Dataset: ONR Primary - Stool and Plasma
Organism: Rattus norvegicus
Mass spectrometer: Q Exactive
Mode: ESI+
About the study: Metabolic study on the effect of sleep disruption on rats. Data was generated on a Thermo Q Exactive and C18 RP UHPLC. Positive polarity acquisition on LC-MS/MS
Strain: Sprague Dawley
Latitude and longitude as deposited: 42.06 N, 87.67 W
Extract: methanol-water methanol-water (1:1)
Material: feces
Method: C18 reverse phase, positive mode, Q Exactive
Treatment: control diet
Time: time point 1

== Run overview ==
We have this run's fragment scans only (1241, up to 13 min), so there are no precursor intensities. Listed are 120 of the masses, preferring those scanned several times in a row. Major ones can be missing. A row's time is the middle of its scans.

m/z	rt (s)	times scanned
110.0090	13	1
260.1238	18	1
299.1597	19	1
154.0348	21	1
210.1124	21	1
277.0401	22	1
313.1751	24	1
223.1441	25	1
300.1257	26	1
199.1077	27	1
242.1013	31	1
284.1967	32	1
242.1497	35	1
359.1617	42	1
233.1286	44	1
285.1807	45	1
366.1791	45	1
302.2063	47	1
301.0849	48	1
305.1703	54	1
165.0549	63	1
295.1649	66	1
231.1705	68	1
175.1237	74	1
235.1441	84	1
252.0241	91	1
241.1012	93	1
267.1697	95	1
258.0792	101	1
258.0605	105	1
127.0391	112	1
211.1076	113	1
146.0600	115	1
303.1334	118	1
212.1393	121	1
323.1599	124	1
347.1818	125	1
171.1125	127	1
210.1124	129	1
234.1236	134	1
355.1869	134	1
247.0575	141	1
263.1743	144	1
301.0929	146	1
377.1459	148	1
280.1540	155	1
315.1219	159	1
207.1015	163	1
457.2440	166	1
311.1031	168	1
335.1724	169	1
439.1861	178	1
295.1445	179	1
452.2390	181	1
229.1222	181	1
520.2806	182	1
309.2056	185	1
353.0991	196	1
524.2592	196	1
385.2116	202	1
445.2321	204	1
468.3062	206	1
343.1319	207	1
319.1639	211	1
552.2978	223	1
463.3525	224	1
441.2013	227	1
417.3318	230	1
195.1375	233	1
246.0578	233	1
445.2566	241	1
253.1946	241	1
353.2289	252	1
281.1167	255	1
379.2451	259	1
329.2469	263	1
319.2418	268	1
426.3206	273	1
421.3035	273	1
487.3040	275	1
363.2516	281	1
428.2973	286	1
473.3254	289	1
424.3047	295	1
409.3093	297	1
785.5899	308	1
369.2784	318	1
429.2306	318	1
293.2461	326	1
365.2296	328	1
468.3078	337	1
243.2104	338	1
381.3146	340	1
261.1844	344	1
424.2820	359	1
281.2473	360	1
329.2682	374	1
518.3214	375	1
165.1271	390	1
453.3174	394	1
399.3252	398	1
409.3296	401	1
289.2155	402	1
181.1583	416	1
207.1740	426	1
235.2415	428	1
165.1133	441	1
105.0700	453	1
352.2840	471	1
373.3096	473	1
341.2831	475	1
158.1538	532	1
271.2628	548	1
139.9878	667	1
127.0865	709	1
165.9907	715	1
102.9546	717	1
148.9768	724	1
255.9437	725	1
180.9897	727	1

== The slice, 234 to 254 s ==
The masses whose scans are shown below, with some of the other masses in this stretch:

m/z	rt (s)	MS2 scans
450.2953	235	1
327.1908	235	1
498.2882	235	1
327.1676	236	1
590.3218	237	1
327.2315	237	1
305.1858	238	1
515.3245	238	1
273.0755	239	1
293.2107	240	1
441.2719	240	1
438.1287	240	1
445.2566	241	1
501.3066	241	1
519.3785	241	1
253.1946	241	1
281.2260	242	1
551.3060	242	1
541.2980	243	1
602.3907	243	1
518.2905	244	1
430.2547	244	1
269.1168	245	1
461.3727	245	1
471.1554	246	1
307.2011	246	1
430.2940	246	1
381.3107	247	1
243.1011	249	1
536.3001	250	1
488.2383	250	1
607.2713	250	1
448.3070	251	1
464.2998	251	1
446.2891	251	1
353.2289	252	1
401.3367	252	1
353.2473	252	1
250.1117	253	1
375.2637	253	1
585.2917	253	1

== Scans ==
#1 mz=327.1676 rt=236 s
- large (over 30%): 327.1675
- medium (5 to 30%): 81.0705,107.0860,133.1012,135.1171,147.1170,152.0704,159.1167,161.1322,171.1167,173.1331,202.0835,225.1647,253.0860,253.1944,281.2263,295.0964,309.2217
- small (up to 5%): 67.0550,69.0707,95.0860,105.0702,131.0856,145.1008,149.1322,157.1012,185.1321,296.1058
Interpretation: Best ion formula, uncertain: C17H24N2NaO3+. A better scan would help confirm this.
Assigned peaks:
m/z 327.1675 precursor
m/z 202.0835 C10H13NNaO2+
m/z 185.1321 C14H17+
m/z 173.1331 C13H17+
m/z 171.1167 C13H15+
m/z 161.1322 C12H17+
m/z 159.1167 C12H15+
m/z 157.1012 C12H13+
m/z 152.0704 C8H10NO2+
m/z 149.1322 C11H17+
m/z 147.1170 C11H15+
m/z 145.1008 C11H13+
m/z 135.1171 C10H15+
m/z 133.1012 C10H13+
m/z 131.0856 C10H11+
m/z 107.0860 C8H11+
m/z 105.0702 C8H9+
m/z 95.0860 C7H11+
m/z 81.0705 C6H9+
m/z 69.0707 C5H9+
m/z 67.0550 C5H7+

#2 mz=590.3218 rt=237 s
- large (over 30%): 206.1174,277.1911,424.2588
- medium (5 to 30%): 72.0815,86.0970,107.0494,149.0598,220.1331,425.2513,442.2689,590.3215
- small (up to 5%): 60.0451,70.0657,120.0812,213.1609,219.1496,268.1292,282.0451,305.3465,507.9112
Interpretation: Ion C34H44N3O6+, likely [M+H]+ of C34H43N3O6; structure open. A better scan would help confirm this.
Possible structures for C34H43N3O6 [M+H]+ (probability):
0.16 O=C(CCc1ccc(O)cc1)NCCCCN(CCCNC(=O)CCc1ccc(O)cc1)C(=O)CCc1ccc(O)cc1 (in silico)
0.84 none of these
Assigned peaks:
m/z 590.3215 precursor
m/z 424.2588 C25H34N3O3+
m/z 277.1911 C16H25N2O2+
m/z 220.1331 C13H18NO2+
m/z 219.1496 C13H19N2O+
m/z 206.1174 C12H16NO2+
m/z 149.0598 C9H9O2+
m/z 107.0494 C7H7O+
m/z 86.0970 C5H12N+
m/z 72.0815 C4H10N+

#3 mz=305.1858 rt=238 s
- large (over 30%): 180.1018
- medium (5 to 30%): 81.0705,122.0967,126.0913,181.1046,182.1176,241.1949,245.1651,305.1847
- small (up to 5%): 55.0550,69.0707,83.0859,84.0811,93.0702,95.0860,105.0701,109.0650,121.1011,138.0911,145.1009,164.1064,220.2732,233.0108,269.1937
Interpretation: Best ion formula, uncertain: C17H25N2O3+. This ion alone may not settle the call.
Assigned peaks:
m/z 305.1847 precursor
m/z 245.1651 C15H21N2O+ (C2H4O2 lost)
m/z 182.1176 C10H16NO2+
m/z 180.1018 C10H14NO2+
m/z 126.0913 C7H12NO+
m/z 122.0967 C8H12N+
m/z 121.1011 C9H13+
m/z 83.0859 C6H11+
m/z 81.0705 C6H9+

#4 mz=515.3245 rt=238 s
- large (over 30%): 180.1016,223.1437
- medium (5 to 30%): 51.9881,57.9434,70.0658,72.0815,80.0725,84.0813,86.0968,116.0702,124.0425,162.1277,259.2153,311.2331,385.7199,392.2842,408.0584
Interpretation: Small ions: 162.1277 C11H16N+, 116.0702 C5H10NO2+, 86.0968 C5H12N+, 84.0813 C5H10N+, 72.0815 C4H10N+, 70.0658 C4H8N+.

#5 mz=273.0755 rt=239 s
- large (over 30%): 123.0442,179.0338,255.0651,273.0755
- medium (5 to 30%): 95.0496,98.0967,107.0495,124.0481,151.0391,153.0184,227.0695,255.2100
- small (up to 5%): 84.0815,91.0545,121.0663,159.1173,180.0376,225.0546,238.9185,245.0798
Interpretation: Tentatively BIDD:ER0071, O=C1c2c(O)cc(O)cc2OCC1c1ccc(O)cc1 (C15H12O5, [M+H]+). Class: Isoflavonoids.
Possible structures for C15H12O5 [M+H]+ (probability):
0.52 BIDD:ER0071, O=C1c2c(O)cc(O)cc2OCC1c1ccc(O)cc1
0.18 6-Hydroxydihydrodaidzein, O=C1c2cc(O)c(O)cc2OCC1c1ccc(O)cc1
0.05 8-Hydroxydihydrodaidzein, O=C1c2ccc(O)c(O)c2OCC1c1ccc(O)cc1
0.04 7,8-dihydroxy-3-(4-hydroxyphenyl)-3,4-dihydrochromen-2-one, O=C1Oc2c(ccc(O)c2O)CC1c1ccc(O)cc1
0.21 none of these
Assigned peaks:
m/z 273.0755 precursor
m/z 255.0651 C15H11O4+ (H2O lost)
m/z 179.0338 C9H7O4+ (C6H6O lost)
m/z 153.0184 C7H5O4+
m/z 151.0391 C8H7O3+
m/z 123.0442 C7H7O2+
m/z 107.0495 C7H7O+
m/z 95.0496 C6H7O+

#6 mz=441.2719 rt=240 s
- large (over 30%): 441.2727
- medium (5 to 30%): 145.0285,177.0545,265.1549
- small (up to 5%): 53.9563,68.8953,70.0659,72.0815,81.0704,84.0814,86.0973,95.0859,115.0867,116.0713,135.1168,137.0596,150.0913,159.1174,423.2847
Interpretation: Ion C24H38N2NaO4+, likely [M+Na]+ of C24H38N2O4; structure open.
Possible structures for C24H38N2O4 [M+Na]+ (probability):
0.20 CCCCCCCCCC(=O)NCCCCNC(=O)C=Cc1ccc(O)c(OC)c1 (in silico)
0.80 none of these
Assigned peaks:
m/z 441.2727 precursor
m/z 265.1549 C14H21N2O3+
m/z 177.0545 C10H9O3+
m/z 159.1174 C12H15+
m/z 150.0913 C9H12NO+
m/z 145.0285 C9H5O2+
m/z 137.0596 C8H9O2+
m/z 135.1168 C10H15+
m/z 116.0713 C5H10NO2+
m/z 115.0867 C5H11N2O+
m/z 95.0859 C7H11+
m/z 86.0973 C5H12N+
m/z 84.0814 C5H10N+
m/z 81.0704 C6H9+
m/z 72.0815 C4H10N+
m/z 70.0659 C4H8N+

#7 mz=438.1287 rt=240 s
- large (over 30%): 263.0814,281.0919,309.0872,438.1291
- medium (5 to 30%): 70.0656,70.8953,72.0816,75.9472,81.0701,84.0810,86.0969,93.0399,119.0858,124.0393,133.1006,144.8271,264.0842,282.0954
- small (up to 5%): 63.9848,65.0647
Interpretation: Ion C22H20N3O7+, likely [M+H]+ of C22H19N3O7; structure open. Class: Carboxylic acids and derivatives.
Possible structures for C22H19N3O7 [M+H]+ (probability):
0.21 O=C(O)CCC(NC(=O)c1cc2c([nH]c3ccccc32)c(-c2ccc(CO)o2)n1)C(=O)O (in silico)
0.79 none of these
Assigned peaks:
m/z 438.1291 precursor
m/z 309.0872 C17H13N2O4+
m/z 281.0919 C16H13N2O3+
m/z 263.0814 C16H11N2O2+
m/z 133.1006 C10H13+
m/z 124.0393 C6H6NO2+
m/z 119.0858 C9H11+
m/z 84.0810 C5H10N+
m/z 81.0701 C6H9+
m/z 72.0816 C4H10N+
m/z 70.0656 C4H8N+

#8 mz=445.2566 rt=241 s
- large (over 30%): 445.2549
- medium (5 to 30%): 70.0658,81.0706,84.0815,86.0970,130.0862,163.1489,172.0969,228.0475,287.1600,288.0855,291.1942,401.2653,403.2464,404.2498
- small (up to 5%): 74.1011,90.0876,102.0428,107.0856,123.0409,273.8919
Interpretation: Mass differences fit C2H2O to 403.2464. Small ions: 172.0969 C8H14NO3+, 163.1489 C12H19+, 130.0862 C6H12NO2+, 107.0856 C8H11+, 86.0970 C5H12N+, 84.0815 C5H10N+, 81.0706 C6H9+, 70.0658 C4H8N+.

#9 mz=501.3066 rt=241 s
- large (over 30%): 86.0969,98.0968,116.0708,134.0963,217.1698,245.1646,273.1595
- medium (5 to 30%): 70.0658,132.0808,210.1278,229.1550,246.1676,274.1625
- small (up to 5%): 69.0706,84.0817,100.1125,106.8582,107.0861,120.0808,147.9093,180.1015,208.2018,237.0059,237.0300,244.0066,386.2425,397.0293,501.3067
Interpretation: Small ions: 134.0963 C9H12N+, 132.0808 C9H10N+, 116.0708 C5H10NO2+, 98.0968 C6H12N+, 86.0969 C5H12N+, 70.0658 C4H8N+. Candidate ion formulas, none certain: C27H41N4O5+, score 0.11.

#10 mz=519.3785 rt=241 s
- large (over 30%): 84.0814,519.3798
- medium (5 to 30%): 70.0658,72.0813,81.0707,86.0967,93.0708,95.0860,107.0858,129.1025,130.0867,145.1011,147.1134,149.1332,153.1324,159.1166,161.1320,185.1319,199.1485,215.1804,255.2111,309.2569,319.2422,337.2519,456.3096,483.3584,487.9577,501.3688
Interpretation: Ion C30H51N2O5+, likely [M+H]+ of C30H50N2O5; structure open.
Possible structures for C30H50N2O5 [M+H]+ (probability):
0.16 CC(=CCC(=O)NC(CCCCN)C(=O)O)C1CCC2C3C(O)CC4CC(O)CCC4(C)C3CCC12C (in silico)
0.84 none of these
Assigned peaks:
m/z 519.3798 precursor
m/z 501.3688 C30H49N2O4+ (H2O lost)
m/z 483.3584 C30H47N2O3+ (2 H2O lost)
m/z 255.2111 C19H27+
m/z 215.1804 C16H23+
m/z 199.1485 C15H19+
m/z 185.1319 C14H17+
m/z 161.1320 C12H17+
m/z 159.1166 C12H15+
m/z 149.1332 C11H17+
m/z 147.1134 C6H15N2O2+
m/z 145.1011 C11H13+
m/z 130.0867 C6H12NO2+
m/z 129.1025 C6H13N2O+
m/z 107.0858 C8H11+
m/z 95.0860 C7H11+
m/z 93.0708 C7H9+
m/z 86.0967 C5H12N+
m/z 84.0814 C5H10N+
m/z 81.0707 C6H9+
m/z 72.0813 C4H10N+
m/z 70.0658 C4H8N+

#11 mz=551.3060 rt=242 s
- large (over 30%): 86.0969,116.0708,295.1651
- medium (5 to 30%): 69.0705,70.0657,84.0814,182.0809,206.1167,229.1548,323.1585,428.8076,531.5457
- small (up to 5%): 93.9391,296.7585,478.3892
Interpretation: Small ions: 116.0708 C5H10NO2+, 86.0969 C5H12N+, 84.0814 C5H10N+, 70.0657 C4H8N+, 69.0705 C5H9+.

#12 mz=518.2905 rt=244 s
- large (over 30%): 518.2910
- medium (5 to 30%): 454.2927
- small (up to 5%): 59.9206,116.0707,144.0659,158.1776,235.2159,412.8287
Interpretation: Best ion formula, uncertain: C27H45NNaO5S+.
Assigned peaks:
m/z 518.2910 precursor
m/z 454.2927 C26H41NNaO4+ (CH4OS lost)
m/z 144.0659 C6H10NO3+
m/z 116.0707 C5H10NO2+

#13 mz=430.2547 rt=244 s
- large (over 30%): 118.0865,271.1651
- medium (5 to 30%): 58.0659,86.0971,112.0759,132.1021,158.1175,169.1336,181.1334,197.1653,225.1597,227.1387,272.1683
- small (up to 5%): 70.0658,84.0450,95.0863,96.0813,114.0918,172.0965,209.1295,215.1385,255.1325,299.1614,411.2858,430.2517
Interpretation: Small ions: 169.1336 C9H17N2O+, 158.1175 C8H16NO2+, 132.1021 C6H14NO2+, 118.0865 C5H12NO2+, 112.0759 C6H10NO+, 86.0971 C5H12N+. Candidate ion formulas, none certain: C20H36N3O7+, score 0.11.

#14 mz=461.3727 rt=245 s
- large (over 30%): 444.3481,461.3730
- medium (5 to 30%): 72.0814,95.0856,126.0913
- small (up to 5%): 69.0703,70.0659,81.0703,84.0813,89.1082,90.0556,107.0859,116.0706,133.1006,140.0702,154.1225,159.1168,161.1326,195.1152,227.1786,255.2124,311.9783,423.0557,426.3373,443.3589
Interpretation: The ion is C28H49N2O3+. Class: Steroids and steroid derivatives.
Possible structures for C28H48N2O3 [M+H]+ (probability):
0.18 CC(=CCC(=O)NCCCCN)C1CCC2C3C(O)CC4CC(O)CCC4(C)C3CCC12C (in silico)
0.82 none of these
Assigned peaks:
m/z 461.3730 precursor
m/z 444.3481 C28H46NO3+ (NH3 lost)
m/z 426.3373 C28H44NO2+ (H2O + NH3 lost)
m/z 161.1326 C12H17+
m/z 159.1168 C12H15+
m/z 154.1225 C9H16NO+
m/z 140.0702 C7H10NO2+
m/z 133.1006 C10H13+
m/z 126.0913 C7H12NO+
m/z 116.0706 C5H10NO2+
m/z 107.0859 C8H11+
m/z 95.0856 C7H11+
m/z 90.0556 C3H8NO2+
m/z 89.1082 C4H13N2+
m/z 84.0813 C5H10N+
m/z 81.0703 C6H9+
m/z 72.0814 C4H10N+
m/z 70.0659 C4H8N+
m/z 69.0703 C5H9+

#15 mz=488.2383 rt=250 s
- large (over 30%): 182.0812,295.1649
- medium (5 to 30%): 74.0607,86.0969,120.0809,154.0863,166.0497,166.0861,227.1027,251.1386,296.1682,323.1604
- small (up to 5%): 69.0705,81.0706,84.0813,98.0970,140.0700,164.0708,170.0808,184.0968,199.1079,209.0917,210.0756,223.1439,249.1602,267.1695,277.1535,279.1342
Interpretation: Small ions: 154.0863 C8H12NO2+, 120.0809 C8H10N+, 86.0969 C5H12N+, 74.0607 C3H8NO+. Candidate ion formulas, none certain: C25H34N3O7+, score 0.38.

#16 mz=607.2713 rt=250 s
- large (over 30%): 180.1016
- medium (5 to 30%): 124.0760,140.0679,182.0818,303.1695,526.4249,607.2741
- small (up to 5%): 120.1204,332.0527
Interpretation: Ion C30H40N4NaO8+, likely [M+Na]+ of C30H40N4O8; structure open. This ion alone may not settle the call.
Assigned peaks:
m/z 607.2741 precursor
m/z 303.1695 C15H24N2NaO3+
m/z 182.0818 C9H12NO3+
m/z 180.1016 C10H14NO2+
m/z 140.0679 C5H11NNaO2+
m/z 124.0760 C7H10NO+

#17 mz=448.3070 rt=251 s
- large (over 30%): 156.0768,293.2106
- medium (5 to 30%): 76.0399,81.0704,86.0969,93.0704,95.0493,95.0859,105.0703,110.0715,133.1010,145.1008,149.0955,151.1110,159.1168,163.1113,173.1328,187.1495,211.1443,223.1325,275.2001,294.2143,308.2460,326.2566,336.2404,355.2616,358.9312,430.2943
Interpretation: Best ion formula, uncertain: C26H42NO5+. A better scan would help confirm this.
Assigned peaks:
m/z 430.2943 C26H40NO4+ (H2O lost)
m/z 293.2106 C18H29O3+
m/z 275.2001 C18H27O2+
m/z 223.1325 C13H19O3+
m/z 173.1328 C13H17+
m/z 163.1113 C11H15O+
m/z 159.1168 C12H15+
m/z 151.1110 C10H15O+
m/z 149.0955 C10H13O+
m/z 145.1008 C11H13+
m/z 133.1010 C10H13+
m/z 105.0703 C8H9+
m/z 95.0859 C7H11+
m/z 95.0493 C6H7O+
m/z 93.0704 C7H9+
m/z 86.0969 C5H12N+
m/z 81.0704 C6H9+
m/z 76.0399 C2H6NO2+

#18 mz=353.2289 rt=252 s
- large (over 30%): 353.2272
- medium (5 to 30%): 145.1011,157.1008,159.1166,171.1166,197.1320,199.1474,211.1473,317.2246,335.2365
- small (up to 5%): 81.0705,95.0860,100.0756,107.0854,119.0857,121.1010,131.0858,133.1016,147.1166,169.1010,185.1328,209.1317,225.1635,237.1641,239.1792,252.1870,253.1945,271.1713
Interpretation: Small ions: 171.1166 C13H15+, 169.1010 C13H13+, 159.1166 C12H15+, 157.1008 C12H13+, 147.1166 C11H15+, 145.1011 C11H13+, 133.1016 C10H13+, 131.0858 C10H11+, 121.1010 C9H13+, 119.0857 C9H11+, 107.0854 C8H11+, 100.0756 C5H10NO+, 95.0860 C7H11+, 81.0705 C6H9+.

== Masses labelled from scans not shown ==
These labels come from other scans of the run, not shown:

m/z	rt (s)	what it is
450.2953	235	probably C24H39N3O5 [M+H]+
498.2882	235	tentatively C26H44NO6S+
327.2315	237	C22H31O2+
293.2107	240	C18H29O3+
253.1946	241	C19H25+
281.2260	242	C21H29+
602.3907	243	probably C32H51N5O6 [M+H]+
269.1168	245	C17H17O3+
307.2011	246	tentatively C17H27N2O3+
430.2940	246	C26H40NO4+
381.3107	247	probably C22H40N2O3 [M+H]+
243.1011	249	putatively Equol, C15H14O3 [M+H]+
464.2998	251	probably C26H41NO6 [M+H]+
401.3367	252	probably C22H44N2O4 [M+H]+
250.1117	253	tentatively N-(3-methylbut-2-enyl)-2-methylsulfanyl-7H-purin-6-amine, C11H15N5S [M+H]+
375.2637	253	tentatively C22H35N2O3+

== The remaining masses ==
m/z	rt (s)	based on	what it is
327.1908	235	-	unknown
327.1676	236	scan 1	tentatively C17H24N2NaO3+
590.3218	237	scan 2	probably C34H43N3O6 [M+H]+
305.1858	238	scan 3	tentatively C17H25N2O3+
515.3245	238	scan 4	unknown
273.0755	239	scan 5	tentatively BIDD:ER0071, C15H12O5 [M+H]+
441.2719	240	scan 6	probably C24H38N2O4 [M+Na]+
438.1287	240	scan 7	probably C22H19N3O7 [M+H]+
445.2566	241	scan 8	unknown
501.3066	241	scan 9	unknown
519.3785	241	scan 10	probably C30H50N2O5 [M+H]+
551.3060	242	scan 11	unknown
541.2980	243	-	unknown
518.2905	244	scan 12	tentatively C27H45NNaO5S+
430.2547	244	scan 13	unknown
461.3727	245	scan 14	C28H49N2O3+
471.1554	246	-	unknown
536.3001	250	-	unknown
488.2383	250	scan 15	unknown
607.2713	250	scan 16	probably C30H40N4O8 [M+Na]+
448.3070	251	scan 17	tentatively C26H42NO5+
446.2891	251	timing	probably [M+H-H2O]+ of the molecule that gives 464.2998 (C26H41NO6)
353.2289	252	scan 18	unknown
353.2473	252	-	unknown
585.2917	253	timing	probably [M+H]+ of the molecule that gives 607.2713 (C30H40N4O8)

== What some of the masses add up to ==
- At 250 s, 2 masses probably come from one molecule, C30H40N4O8: 607.2713 [M+Na]+ and 585.2917 [M+H]+.
- At 251 s, 2 masses probably come from one molecule, C26H41NO6: 464.2998 [M+H]+ and 446.2891 [M+H-H2O]+.